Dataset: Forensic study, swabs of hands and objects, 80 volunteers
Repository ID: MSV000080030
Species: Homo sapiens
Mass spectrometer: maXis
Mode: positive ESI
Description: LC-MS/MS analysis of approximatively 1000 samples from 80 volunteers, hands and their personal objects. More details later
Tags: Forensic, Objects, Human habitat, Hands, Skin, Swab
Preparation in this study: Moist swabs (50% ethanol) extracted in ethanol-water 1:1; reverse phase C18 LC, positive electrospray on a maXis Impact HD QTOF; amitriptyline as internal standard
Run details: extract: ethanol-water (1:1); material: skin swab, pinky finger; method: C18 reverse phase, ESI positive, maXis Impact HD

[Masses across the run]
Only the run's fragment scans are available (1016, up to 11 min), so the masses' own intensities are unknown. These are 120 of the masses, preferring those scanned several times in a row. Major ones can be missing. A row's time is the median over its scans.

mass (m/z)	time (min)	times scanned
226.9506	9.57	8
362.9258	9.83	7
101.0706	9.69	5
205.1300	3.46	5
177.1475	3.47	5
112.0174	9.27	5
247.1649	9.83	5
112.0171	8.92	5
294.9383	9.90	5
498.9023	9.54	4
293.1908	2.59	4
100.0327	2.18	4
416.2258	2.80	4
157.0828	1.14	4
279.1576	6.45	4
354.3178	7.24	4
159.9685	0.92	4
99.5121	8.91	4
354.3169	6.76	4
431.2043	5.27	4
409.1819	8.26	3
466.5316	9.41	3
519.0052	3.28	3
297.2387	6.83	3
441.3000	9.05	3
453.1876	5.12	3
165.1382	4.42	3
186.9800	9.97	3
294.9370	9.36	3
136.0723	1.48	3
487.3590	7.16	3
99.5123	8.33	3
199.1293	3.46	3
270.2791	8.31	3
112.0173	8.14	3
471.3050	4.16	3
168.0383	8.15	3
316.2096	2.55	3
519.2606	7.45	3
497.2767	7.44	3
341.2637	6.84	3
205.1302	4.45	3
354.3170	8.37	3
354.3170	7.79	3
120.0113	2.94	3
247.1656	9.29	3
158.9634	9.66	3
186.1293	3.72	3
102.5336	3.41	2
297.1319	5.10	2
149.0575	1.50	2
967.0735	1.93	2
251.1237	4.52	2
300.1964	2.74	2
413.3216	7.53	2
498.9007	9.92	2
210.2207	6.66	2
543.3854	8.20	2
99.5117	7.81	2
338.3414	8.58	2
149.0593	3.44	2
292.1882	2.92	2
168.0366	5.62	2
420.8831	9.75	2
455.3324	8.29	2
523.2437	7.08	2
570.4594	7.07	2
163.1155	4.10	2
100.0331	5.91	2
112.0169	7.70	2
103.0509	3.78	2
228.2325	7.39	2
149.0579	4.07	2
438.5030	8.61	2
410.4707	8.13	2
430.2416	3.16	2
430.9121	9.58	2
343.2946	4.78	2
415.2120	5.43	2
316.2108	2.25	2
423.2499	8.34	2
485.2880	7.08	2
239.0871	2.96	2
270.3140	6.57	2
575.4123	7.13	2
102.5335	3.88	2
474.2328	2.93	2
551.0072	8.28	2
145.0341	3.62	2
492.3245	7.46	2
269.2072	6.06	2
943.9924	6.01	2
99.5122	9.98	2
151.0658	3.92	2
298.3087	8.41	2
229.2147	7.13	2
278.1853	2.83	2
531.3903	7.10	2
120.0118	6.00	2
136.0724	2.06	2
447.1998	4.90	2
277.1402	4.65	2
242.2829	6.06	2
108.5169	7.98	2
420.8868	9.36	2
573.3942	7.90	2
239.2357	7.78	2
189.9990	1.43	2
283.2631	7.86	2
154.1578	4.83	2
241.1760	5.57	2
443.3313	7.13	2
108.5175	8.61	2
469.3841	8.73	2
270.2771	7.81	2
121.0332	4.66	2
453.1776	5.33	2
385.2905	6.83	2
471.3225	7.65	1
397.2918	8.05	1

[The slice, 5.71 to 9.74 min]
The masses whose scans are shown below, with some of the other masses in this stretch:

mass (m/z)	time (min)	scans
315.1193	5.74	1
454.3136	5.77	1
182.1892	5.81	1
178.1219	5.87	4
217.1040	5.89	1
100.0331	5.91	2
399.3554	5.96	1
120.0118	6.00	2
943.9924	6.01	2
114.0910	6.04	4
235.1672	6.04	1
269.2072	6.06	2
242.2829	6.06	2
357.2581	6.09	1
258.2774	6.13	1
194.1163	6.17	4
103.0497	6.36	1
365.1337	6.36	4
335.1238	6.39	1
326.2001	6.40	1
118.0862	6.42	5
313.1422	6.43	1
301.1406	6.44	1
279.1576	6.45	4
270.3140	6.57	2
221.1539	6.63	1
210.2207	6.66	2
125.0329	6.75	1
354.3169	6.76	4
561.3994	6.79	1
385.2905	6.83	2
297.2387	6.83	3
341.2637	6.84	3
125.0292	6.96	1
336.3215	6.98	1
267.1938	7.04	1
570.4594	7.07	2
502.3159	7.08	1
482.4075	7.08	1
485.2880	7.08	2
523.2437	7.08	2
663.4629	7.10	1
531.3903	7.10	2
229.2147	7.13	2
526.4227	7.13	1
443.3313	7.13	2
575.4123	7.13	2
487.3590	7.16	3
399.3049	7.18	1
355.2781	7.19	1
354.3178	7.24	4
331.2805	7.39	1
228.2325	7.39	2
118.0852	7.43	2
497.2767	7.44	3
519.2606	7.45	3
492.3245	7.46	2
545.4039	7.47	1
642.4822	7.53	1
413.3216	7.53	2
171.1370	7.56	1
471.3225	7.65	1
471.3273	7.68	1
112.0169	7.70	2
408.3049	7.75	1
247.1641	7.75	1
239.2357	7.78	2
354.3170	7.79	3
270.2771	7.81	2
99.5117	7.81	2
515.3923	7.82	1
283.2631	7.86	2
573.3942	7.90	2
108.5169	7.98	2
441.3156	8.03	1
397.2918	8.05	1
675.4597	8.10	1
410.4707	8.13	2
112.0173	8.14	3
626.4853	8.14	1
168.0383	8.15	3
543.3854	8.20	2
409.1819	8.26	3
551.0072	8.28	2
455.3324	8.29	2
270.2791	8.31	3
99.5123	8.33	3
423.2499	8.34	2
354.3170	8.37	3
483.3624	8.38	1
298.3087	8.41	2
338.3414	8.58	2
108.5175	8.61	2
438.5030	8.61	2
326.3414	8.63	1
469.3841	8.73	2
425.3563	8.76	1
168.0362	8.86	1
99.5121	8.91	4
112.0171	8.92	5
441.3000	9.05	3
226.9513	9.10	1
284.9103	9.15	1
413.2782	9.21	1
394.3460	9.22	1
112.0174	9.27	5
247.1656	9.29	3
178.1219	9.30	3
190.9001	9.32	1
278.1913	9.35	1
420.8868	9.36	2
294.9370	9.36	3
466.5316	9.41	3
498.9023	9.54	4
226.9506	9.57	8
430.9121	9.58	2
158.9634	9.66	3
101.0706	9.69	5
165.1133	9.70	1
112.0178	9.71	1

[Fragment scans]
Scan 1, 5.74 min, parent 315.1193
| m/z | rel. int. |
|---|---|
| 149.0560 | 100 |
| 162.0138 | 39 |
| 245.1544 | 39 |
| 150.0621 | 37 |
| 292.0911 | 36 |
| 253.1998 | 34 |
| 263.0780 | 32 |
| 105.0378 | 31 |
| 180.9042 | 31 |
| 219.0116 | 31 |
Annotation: Best ion formula, uncertain: C18H19O5+. A better scan would help confirm this. Much of the strong signal is not assigned to this ion.

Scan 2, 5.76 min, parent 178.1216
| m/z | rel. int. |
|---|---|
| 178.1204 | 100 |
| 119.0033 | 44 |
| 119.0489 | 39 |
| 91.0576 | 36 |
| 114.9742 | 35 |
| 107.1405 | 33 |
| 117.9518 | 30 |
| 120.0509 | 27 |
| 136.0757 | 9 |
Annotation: Losses from the precursor: C3H6 to 136.0757, C3H9N to 119.0489. By mass alone: 136.0757 C8H10NO+. Often a marker: 136.0757 (tyrosine immonium); isomers are possible. No formula scored well. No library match.

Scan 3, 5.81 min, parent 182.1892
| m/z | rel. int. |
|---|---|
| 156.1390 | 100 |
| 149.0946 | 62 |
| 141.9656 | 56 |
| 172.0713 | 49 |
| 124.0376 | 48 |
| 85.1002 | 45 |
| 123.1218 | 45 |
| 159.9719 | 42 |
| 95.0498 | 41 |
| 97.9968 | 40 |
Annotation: By mass alone: 85.1002 C6H13+. No formula scored well. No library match.

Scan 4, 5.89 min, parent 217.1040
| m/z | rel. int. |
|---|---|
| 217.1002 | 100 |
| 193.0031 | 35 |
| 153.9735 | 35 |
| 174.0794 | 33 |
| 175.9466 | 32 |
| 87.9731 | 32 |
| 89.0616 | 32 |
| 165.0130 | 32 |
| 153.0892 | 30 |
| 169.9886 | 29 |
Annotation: Losses from the precursor: CH2O2 + H2O to 153.0892. No formula scored well. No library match.

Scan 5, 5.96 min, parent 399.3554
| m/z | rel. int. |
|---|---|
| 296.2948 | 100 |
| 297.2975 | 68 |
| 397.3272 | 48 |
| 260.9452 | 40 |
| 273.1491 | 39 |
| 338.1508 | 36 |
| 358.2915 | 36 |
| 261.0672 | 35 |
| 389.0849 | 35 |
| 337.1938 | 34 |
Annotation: The ion is C23H47N2O3+. A better scan would help confirm this. Much of the strong signal is not assigned to this ion.

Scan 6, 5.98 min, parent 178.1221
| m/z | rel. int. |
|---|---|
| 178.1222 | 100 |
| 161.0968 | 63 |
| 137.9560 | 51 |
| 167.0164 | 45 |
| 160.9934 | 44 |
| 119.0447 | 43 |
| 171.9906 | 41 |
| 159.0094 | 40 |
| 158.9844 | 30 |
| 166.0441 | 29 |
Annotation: Best ion formula, uncertain: C11H16NO+. Much of the strong signal is not assigned to this ion.

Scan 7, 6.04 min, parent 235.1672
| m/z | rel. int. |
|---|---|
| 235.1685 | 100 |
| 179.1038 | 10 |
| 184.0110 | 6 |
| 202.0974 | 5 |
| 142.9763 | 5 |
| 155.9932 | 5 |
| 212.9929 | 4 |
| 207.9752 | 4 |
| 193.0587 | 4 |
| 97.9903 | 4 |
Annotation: Best ion formula, uncertain: C15H23O2+. A better scan would help confirm this.

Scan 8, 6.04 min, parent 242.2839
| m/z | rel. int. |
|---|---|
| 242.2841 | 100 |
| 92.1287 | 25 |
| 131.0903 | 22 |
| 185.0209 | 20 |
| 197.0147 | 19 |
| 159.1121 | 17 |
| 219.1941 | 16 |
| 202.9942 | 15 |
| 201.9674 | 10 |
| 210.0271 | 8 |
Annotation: Best ion formula, uncertain: C16H36N+.

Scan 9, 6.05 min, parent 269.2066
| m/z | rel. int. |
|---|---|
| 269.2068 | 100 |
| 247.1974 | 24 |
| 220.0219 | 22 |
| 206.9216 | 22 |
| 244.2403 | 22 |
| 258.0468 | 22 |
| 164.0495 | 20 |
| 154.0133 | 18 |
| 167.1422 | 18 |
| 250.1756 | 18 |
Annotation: Best ion formula, uncertain: C14H30NaO3+. Another ion of the same compound would help confirm this. Much of the strong signal is not assigned to this ion.

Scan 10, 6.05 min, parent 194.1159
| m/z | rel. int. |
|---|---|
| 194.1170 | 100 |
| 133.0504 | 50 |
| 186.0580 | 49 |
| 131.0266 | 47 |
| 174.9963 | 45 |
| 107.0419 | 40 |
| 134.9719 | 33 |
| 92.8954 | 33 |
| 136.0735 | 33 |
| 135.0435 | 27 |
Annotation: Best ion formula, uncertain: C11H16NO2+. A better scan would help confirm this. Much of the strong signal is not assigned to this ion.

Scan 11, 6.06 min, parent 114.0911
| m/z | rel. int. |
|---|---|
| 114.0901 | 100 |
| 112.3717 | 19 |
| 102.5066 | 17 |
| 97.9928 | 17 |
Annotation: The ion is C6H12NO+. A better scan would help confirm this.

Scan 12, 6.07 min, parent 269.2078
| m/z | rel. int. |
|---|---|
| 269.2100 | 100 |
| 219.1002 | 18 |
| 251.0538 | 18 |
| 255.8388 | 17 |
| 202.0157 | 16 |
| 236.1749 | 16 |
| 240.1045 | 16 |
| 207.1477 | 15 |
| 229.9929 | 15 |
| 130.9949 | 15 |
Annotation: The ion is C14H30NaO3+. Another ion of the same compound would help confirm this. Much of the strong signal is not assigned to this ion.

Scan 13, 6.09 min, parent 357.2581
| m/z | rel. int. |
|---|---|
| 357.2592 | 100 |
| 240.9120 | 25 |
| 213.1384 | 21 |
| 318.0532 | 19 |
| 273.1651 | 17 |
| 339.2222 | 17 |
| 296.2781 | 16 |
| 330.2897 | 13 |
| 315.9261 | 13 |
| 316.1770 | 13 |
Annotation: Best ion formula, uncertain: C18H38NaO5+. Another ion of the same compound would help confirm this. Much of the strong signal is not assigned to this ion.

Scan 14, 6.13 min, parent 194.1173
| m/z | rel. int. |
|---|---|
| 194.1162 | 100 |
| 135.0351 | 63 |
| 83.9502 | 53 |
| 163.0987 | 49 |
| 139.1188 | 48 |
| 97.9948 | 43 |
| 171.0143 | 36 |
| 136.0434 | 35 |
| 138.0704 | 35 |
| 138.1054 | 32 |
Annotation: Best ion formula, uncertain: C11H16NO2+. A better scan would help confirm this. Much of the strong signal is not assigned to this ion.

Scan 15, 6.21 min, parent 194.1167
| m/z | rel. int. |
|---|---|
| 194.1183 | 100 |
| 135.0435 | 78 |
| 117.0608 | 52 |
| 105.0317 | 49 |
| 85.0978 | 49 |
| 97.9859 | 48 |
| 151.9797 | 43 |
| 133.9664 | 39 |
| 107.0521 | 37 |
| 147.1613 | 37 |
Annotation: Ion C11H16NO2+, likely [M+H]+ of C11H15NO2; structure open. Much of the strong signal is not assigned to this ion.

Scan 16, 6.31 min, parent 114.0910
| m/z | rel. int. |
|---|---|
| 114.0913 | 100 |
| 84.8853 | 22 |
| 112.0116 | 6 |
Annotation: Best ion formula, uncertain: C6H12NO+. A better scan would help confirm this.

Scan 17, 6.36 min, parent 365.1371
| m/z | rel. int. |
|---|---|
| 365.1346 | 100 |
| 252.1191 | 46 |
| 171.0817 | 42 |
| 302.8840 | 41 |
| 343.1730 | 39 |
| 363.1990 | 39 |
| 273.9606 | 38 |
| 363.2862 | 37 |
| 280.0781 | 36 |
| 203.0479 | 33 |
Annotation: Best ion formula, uncertain: C20H22NaO5+. Another ion of the same compound would help confirm this. Much of the strong signal is not assigned to this ion.

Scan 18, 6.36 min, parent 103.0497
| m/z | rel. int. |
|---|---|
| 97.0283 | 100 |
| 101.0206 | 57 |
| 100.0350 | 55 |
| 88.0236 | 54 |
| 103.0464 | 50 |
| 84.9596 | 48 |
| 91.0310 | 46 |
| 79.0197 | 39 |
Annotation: Best ion formula, uncertain: C3H7N2O2+. A better scan would help confirm this. Much of the strong signal is not assigned to this ion.

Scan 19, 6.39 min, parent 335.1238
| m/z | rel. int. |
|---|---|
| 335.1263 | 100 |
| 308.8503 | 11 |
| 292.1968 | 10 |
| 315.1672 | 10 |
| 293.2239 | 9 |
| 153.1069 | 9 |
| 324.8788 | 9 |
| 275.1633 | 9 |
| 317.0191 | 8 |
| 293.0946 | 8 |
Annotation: The ion is C19H20NaO4+. Another ion of the same compound would help confirm this.

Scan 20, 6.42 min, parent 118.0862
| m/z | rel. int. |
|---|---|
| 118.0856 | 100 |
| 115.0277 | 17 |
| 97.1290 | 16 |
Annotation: Best ion formula, uncertain: C5H12NO2+. A better scan would help confirm this.

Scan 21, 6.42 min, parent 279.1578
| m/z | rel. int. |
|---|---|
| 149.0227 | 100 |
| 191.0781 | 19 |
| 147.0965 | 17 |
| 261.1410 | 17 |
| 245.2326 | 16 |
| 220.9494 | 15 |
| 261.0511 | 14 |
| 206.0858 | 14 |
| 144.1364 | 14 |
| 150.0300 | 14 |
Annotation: Ion C16H23O4+, likely [M+H]+ of C16H22O4; structure open. Much of the strong signal is not assigned to this ion.

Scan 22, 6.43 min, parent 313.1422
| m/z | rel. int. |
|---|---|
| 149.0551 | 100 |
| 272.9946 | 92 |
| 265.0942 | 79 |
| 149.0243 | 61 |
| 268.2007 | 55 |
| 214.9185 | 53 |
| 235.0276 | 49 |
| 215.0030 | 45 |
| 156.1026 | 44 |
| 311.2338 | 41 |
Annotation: The ion is C19H21O4+. A better scan would help confirm this. Much of the strong signal is not assigned to this ion.

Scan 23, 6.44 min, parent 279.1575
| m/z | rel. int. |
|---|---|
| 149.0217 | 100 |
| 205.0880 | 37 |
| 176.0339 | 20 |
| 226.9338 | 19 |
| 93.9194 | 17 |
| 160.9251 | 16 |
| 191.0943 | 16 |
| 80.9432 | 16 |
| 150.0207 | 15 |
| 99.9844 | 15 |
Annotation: Ion C16H23O4+, likely [M+H]+ of C16H22O4; structure open. Much of the strong signal is not assigned to this ion.

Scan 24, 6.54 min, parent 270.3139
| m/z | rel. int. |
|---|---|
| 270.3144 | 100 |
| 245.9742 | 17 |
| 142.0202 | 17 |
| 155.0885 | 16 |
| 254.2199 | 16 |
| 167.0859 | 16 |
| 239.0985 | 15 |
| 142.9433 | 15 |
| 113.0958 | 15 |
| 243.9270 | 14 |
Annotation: Best ion formula, uncertain: C18H40N+. A better scan would help confirm this. Much of the strong signal is not assigned to this ion.

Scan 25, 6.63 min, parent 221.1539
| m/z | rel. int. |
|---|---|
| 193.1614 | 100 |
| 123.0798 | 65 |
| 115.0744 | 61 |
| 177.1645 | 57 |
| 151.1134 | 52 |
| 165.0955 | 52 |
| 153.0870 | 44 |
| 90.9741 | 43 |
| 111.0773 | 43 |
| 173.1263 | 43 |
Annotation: Losses from the precursor: CO2 to 177.1645. No formula scored well. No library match.

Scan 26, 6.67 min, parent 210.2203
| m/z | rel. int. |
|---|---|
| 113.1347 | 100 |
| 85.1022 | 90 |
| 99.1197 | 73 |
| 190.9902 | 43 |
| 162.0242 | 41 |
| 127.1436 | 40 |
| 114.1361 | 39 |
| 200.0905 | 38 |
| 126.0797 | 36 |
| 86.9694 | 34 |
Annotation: Best ion formula, uncertain: C14H28N+. A better scan would help confirm this. Much of the strong signal is not assigned to this ion.

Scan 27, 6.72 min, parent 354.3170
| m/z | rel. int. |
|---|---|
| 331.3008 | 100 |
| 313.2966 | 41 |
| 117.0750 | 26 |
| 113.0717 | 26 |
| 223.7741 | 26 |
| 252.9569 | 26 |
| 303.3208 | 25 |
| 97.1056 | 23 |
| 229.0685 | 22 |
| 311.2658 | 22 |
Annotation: By mass alone: 113.0717 C5H9N2O+. No formula scored well. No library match.

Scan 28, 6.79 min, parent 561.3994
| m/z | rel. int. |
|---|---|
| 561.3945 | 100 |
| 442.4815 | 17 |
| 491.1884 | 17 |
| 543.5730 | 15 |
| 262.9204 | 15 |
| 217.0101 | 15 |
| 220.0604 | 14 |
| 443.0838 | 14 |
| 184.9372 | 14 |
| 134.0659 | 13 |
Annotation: Best ion formula, uncertain: C28H58NaO9+. Another ion of the same compound would help confirm this. Much of the strong signal is not assigned to this ion.

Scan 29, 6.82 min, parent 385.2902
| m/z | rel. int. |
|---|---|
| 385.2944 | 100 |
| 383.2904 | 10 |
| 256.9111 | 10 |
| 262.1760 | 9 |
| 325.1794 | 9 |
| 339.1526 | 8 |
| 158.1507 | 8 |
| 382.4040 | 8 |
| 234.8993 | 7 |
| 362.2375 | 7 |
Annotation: The ion is C20H42NaO5+. Another ion of the same compound would help confirm this.

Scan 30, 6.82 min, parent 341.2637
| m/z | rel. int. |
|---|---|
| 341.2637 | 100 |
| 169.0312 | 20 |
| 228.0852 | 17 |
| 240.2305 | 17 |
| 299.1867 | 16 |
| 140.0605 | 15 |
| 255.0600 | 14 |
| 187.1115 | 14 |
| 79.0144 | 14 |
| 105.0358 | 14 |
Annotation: Best ion formula, uncertain: C18H38NaO4+. Another ion of the same compound would help confirm this.

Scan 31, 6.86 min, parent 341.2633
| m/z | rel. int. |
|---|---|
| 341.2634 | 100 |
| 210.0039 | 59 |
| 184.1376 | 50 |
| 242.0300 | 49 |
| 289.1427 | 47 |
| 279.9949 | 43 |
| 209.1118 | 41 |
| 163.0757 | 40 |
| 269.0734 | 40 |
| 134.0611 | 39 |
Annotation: Best ion formula, uncertain: C18H38NaO4+. Another ion of the same compound would help confirm this. Much of the strong signal is not assigned to this ion.

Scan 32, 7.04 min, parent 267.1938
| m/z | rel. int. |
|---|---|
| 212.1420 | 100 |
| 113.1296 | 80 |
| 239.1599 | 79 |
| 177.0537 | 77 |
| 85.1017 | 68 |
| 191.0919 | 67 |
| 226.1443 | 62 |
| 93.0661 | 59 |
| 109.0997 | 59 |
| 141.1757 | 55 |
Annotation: By mass alone: 85.1017 C6H13+. No formula scored well. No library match.

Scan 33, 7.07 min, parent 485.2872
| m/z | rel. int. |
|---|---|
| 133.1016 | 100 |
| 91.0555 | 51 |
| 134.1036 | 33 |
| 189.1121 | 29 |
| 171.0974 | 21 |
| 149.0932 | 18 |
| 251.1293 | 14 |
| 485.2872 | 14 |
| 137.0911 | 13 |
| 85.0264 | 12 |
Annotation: Likely CCCc1ccc(C2OC(C(O)CO)C3OC(c4ccc(CCC)cc4)OC(CCC)C3O2)cc1 (C29H40O6, [M+H]+).

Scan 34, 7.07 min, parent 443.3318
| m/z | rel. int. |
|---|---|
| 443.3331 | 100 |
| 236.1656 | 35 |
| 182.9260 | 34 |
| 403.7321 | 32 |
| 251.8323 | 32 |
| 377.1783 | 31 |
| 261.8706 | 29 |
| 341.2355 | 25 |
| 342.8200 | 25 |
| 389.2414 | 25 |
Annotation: The ion is C23H48NaO6+. Another ion of the same compound would help confirm this. Much of the strong signal is not assigned to this ion.

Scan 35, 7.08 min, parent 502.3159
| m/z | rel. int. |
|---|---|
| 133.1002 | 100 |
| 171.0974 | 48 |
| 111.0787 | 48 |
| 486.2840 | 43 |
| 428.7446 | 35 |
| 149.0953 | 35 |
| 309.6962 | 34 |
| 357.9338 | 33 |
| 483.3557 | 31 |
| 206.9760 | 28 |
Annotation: Comes out with scan 33, and together they fit one molecule, C29H40O6, as [M+H]+ there and [M+NH4]+ here. The ion is then C29H44NO6+.

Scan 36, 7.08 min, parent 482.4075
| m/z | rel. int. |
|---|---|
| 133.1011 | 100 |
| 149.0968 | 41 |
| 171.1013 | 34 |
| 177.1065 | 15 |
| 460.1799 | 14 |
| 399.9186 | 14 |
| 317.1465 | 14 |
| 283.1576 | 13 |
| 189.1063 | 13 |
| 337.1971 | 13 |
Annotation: Best ion formula, uncertain: C25H56NO7+. A better scan would help confirm this. Much of the strong signal is not assigned to this ion.

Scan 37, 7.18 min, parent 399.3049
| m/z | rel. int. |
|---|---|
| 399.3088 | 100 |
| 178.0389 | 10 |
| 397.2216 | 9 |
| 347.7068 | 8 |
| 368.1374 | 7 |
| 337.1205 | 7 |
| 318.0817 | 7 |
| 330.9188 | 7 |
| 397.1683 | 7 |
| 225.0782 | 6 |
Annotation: Best ion formula, uncertain: C21H44NaO5+. Another ion of the same compound would help confirm this.

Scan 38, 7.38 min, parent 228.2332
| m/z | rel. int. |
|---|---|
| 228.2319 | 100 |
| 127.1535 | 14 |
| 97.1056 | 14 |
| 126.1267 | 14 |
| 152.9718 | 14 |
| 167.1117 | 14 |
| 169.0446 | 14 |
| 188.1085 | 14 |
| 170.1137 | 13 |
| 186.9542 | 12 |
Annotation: Best ion formula, uncertain: C14H30NO+. A better scan would help confirm this. Much of the strong signal is not assigned to this ion.

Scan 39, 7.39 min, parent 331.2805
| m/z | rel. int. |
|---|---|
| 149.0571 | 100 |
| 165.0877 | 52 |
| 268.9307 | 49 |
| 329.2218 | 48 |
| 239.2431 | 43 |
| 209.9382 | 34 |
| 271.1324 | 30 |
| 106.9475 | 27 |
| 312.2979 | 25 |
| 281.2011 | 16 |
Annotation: Best ion formula, uncertain: C19H39O4+. A better scan would help confirm this. Much of the strong signal is not assigned to this ion.

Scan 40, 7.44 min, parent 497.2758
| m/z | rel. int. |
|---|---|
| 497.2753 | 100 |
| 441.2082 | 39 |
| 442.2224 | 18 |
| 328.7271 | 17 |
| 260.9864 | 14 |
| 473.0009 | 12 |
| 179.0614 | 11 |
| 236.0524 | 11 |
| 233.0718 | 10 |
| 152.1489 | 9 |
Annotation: Best ion formula, uncertain: C28H43NaO4P+. Another ion of the same compound would help confirm this.

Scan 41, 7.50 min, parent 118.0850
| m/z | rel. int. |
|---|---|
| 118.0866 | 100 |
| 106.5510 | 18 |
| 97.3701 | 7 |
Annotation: Best ion formula, uncertain: C5H12NO2+. A better scan would help confirm this.

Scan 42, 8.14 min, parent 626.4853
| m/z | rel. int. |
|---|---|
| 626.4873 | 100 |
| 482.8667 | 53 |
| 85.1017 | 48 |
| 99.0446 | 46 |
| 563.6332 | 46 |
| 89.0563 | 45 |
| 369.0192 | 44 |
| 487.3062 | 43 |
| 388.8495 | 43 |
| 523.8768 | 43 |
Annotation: By mass alone: 99.0446 C5H7O2+, 85.1017 C6H13+. No formula scored well. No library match.

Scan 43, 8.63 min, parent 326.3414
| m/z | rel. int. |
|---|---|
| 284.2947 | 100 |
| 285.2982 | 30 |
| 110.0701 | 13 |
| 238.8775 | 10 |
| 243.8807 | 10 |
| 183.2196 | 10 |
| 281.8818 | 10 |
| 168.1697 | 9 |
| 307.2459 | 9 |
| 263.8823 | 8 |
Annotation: Best ion formula, uncertain: C21H44NO+.
Fragment ions: 284.2947: C18H38NO+ (loss of C3H6)

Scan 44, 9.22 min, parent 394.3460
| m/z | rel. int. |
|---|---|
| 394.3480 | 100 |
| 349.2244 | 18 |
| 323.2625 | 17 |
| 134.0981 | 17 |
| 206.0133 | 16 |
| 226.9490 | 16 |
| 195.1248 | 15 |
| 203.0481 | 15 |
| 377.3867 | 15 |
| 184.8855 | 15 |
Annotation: Best ion formula, uncertain: C28H44N+. This spectrum alone may not be enough to confirm it. Much of the strong signal is not assigned to this ion.

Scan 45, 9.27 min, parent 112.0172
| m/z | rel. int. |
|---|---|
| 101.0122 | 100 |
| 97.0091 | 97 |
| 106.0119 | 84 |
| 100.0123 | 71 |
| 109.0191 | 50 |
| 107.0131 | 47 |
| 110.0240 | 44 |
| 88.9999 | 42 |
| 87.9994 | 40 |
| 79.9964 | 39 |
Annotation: No formula scored well. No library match.

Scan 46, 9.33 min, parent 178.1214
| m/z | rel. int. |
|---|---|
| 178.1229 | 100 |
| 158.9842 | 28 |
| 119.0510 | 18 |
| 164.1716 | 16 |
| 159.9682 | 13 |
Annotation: Best ion formula, uncertain: C11H16NO+. A better scan would help confirm this.

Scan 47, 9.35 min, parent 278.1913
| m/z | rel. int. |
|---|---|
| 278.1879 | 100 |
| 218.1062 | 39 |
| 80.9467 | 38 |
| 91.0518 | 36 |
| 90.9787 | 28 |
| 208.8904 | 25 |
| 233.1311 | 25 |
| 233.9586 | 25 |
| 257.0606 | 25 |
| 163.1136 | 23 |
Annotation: Best ion formula, uncertain: C20H24N+. Much of the strong signal is not assigned to this ion.

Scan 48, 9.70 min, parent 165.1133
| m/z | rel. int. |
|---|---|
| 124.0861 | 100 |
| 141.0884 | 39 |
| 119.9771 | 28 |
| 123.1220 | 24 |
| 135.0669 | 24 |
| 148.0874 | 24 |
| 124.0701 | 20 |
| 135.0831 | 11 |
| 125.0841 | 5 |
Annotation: Losses from the precursor: NH3 to 148.0874. By mass alone: 124.0861 C6H10N3+. No formula scored well. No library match.

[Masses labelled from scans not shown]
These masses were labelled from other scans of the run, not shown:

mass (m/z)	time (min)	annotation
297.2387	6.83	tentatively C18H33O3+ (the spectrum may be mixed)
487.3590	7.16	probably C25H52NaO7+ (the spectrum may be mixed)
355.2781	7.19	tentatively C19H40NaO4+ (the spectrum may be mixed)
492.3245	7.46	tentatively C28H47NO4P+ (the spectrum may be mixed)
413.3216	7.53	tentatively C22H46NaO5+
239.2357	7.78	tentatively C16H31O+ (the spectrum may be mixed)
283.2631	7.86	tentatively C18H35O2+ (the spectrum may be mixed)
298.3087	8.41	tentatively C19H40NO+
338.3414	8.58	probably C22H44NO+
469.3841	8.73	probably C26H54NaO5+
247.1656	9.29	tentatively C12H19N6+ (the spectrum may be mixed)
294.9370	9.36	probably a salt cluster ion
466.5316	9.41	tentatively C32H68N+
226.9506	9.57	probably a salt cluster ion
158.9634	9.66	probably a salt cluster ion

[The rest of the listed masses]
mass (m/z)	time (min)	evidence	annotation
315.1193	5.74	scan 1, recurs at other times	tentatively C18H19O5+ (the spectrum may be mixed) (perhaps background, or a peak's tail)
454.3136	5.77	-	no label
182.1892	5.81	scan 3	no label
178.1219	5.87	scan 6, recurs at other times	tentatively C11H16NO+ (the spectrum may be mixed) (perhaps background, or a peak's tail)
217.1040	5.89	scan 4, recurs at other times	no label (perhaps background, or a peak's tail)
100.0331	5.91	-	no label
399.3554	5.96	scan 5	probably C23H47N2O3+ (the spectrum may be mixed)
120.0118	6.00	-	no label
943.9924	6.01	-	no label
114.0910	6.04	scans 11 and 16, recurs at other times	probably C6H12NO+ (perhaps background, or a peak's tail)
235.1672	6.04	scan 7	tentatively C15H23O2+
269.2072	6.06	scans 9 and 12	tentatively C14H30NaO3+ (the spectrum may be mixed)
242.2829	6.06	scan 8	tentatively C16H36N+
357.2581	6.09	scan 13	tentatively C18H38NaO5+ (the spectrum may be mixed)
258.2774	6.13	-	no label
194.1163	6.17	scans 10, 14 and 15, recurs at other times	probably C11H15NO2 [M+H]+ (the spectrum may be mixed) (perhaps background, or a peak's tail)
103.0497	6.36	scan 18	tentatively C3H7N2O2+ (the spectrum may be mixed)
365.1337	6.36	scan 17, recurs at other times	tentatively C20H22NaO5+ (the spectrum may be mixed) (perhaps background, or a peak's tail)
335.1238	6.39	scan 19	probably C19H20NaO4+
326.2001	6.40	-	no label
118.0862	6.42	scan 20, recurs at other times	tentatively C5H12NO2+ (perhaps background, or a peak's tail)
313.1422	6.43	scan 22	probably C19H21O4+ (the spectrum may be mixed)
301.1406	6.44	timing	probably [M+Na]+ of the molecule that gives 279.1576 (C16H22O4)
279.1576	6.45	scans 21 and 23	probably C16H22O4 [M+H]+ (the spectrum may be mixed)
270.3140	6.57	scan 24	tentatively C18H40N+ (the spectrum may be mixed)
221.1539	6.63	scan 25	no label
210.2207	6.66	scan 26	tentatively C14H28N+ (the spectrum may be mixed)
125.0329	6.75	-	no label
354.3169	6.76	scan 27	no label
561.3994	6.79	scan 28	tentatively C28H58NaO9+ (the spectrum may be mixed)
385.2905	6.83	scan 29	probably C20H42NaO5+
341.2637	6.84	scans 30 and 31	tentatively C18H38NaO4+
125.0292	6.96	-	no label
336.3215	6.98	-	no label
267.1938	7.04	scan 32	no label
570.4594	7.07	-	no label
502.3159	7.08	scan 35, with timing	probably [M+NH4]+ of the molecule that gives 485.2880 (C29H40O6)
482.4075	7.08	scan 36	tentatively C25H56NO7+ (the spectrum may be mixed)
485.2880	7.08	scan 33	likely CCCc1ccc(C2OC(C(O)CO)C3OC(c4ccc(CCC)cc4)OC(CCC)C3O2)cc1, C29H40O6 [M+H]+
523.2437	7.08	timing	probably [M+K]+ of the molecule that gives 485.2880 (C29H40O6)
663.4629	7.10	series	likely a PEG-type polymer or detergent, one of a series 44.026 Da apart in neutral mass
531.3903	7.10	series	likely a PEG-type polymer or detergent, one of a series 44.026 Da apart in neutral mass
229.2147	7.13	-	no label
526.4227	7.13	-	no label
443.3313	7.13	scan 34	probably C23H48NaO6+ (the spectrum may be mixed)
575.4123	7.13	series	likely a PEG-type polymer or detergent, one of a series 44.026 Da apart in neutral mass
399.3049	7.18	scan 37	tentatively C21H44NaO5+
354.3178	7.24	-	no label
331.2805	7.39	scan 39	tentatively C19H39O4+ (the spectrum may be mixed)
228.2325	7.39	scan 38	tentatively C14H30NO+ (the spectrum may be mixed)
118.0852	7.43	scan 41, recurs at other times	tentatively C5H12NO2+ (perhaps background, or a peak's tail)
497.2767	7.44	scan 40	tentatively C28H43NaO4P+
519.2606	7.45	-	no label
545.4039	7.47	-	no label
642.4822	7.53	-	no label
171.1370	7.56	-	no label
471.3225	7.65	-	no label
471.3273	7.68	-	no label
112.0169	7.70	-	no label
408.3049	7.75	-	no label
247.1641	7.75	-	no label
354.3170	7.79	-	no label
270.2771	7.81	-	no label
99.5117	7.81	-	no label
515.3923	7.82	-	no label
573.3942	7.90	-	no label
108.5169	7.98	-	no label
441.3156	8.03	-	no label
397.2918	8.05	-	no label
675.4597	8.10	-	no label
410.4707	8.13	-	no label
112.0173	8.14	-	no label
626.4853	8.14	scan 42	no label
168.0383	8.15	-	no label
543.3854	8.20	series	likely a PEG-type polymer or detergent, one of a series 44.026 Da apart in neutral mass
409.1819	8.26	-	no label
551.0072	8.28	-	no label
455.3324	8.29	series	likely a PEG-type polymer or detergent, one of a series 44.026 Da apart in neutral mass
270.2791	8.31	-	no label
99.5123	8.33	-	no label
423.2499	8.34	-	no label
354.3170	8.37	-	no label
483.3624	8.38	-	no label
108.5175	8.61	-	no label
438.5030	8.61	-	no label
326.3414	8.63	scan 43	tentatively C21H44NO+
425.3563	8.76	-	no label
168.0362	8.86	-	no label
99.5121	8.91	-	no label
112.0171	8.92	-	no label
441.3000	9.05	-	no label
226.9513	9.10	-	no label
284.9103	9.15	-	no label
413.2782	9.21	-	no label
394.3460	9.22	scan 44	tentatively C28H44N+ (the spectrum may be mixed)
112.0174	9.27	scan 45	no label
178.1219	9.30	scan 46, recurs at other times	tentatively C11H16NO+ (perhaps background, or a peak's tail)
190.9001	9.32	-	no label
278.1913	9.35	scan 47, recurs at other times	tentatively C20H24N+ (the spectrum may be mixed) (perhaps background, or a peak's tail)
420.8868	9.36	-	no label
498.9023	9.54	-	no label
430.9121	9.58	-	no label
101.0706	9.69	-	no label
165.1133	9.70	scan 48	no label
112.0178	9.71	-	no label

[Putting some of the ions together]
- At 6.45 min, 2 masses probably come from one molecule, C16H22O4: 279.1576 [M+H]+ and 301.1406 [M+Na]+.
- At 7.08 min, 3 masses probably come from one molecule, likely CCCc1ccc(C2OC(C(O)CO)C3OC(c4ccc(CCC)cc4)OC(CCC)C3O2)cc1 (C29H40O6): 485.2880 [M+H]+, 502.3159 [M+NH4]+ and 523.2437 [M+K]+.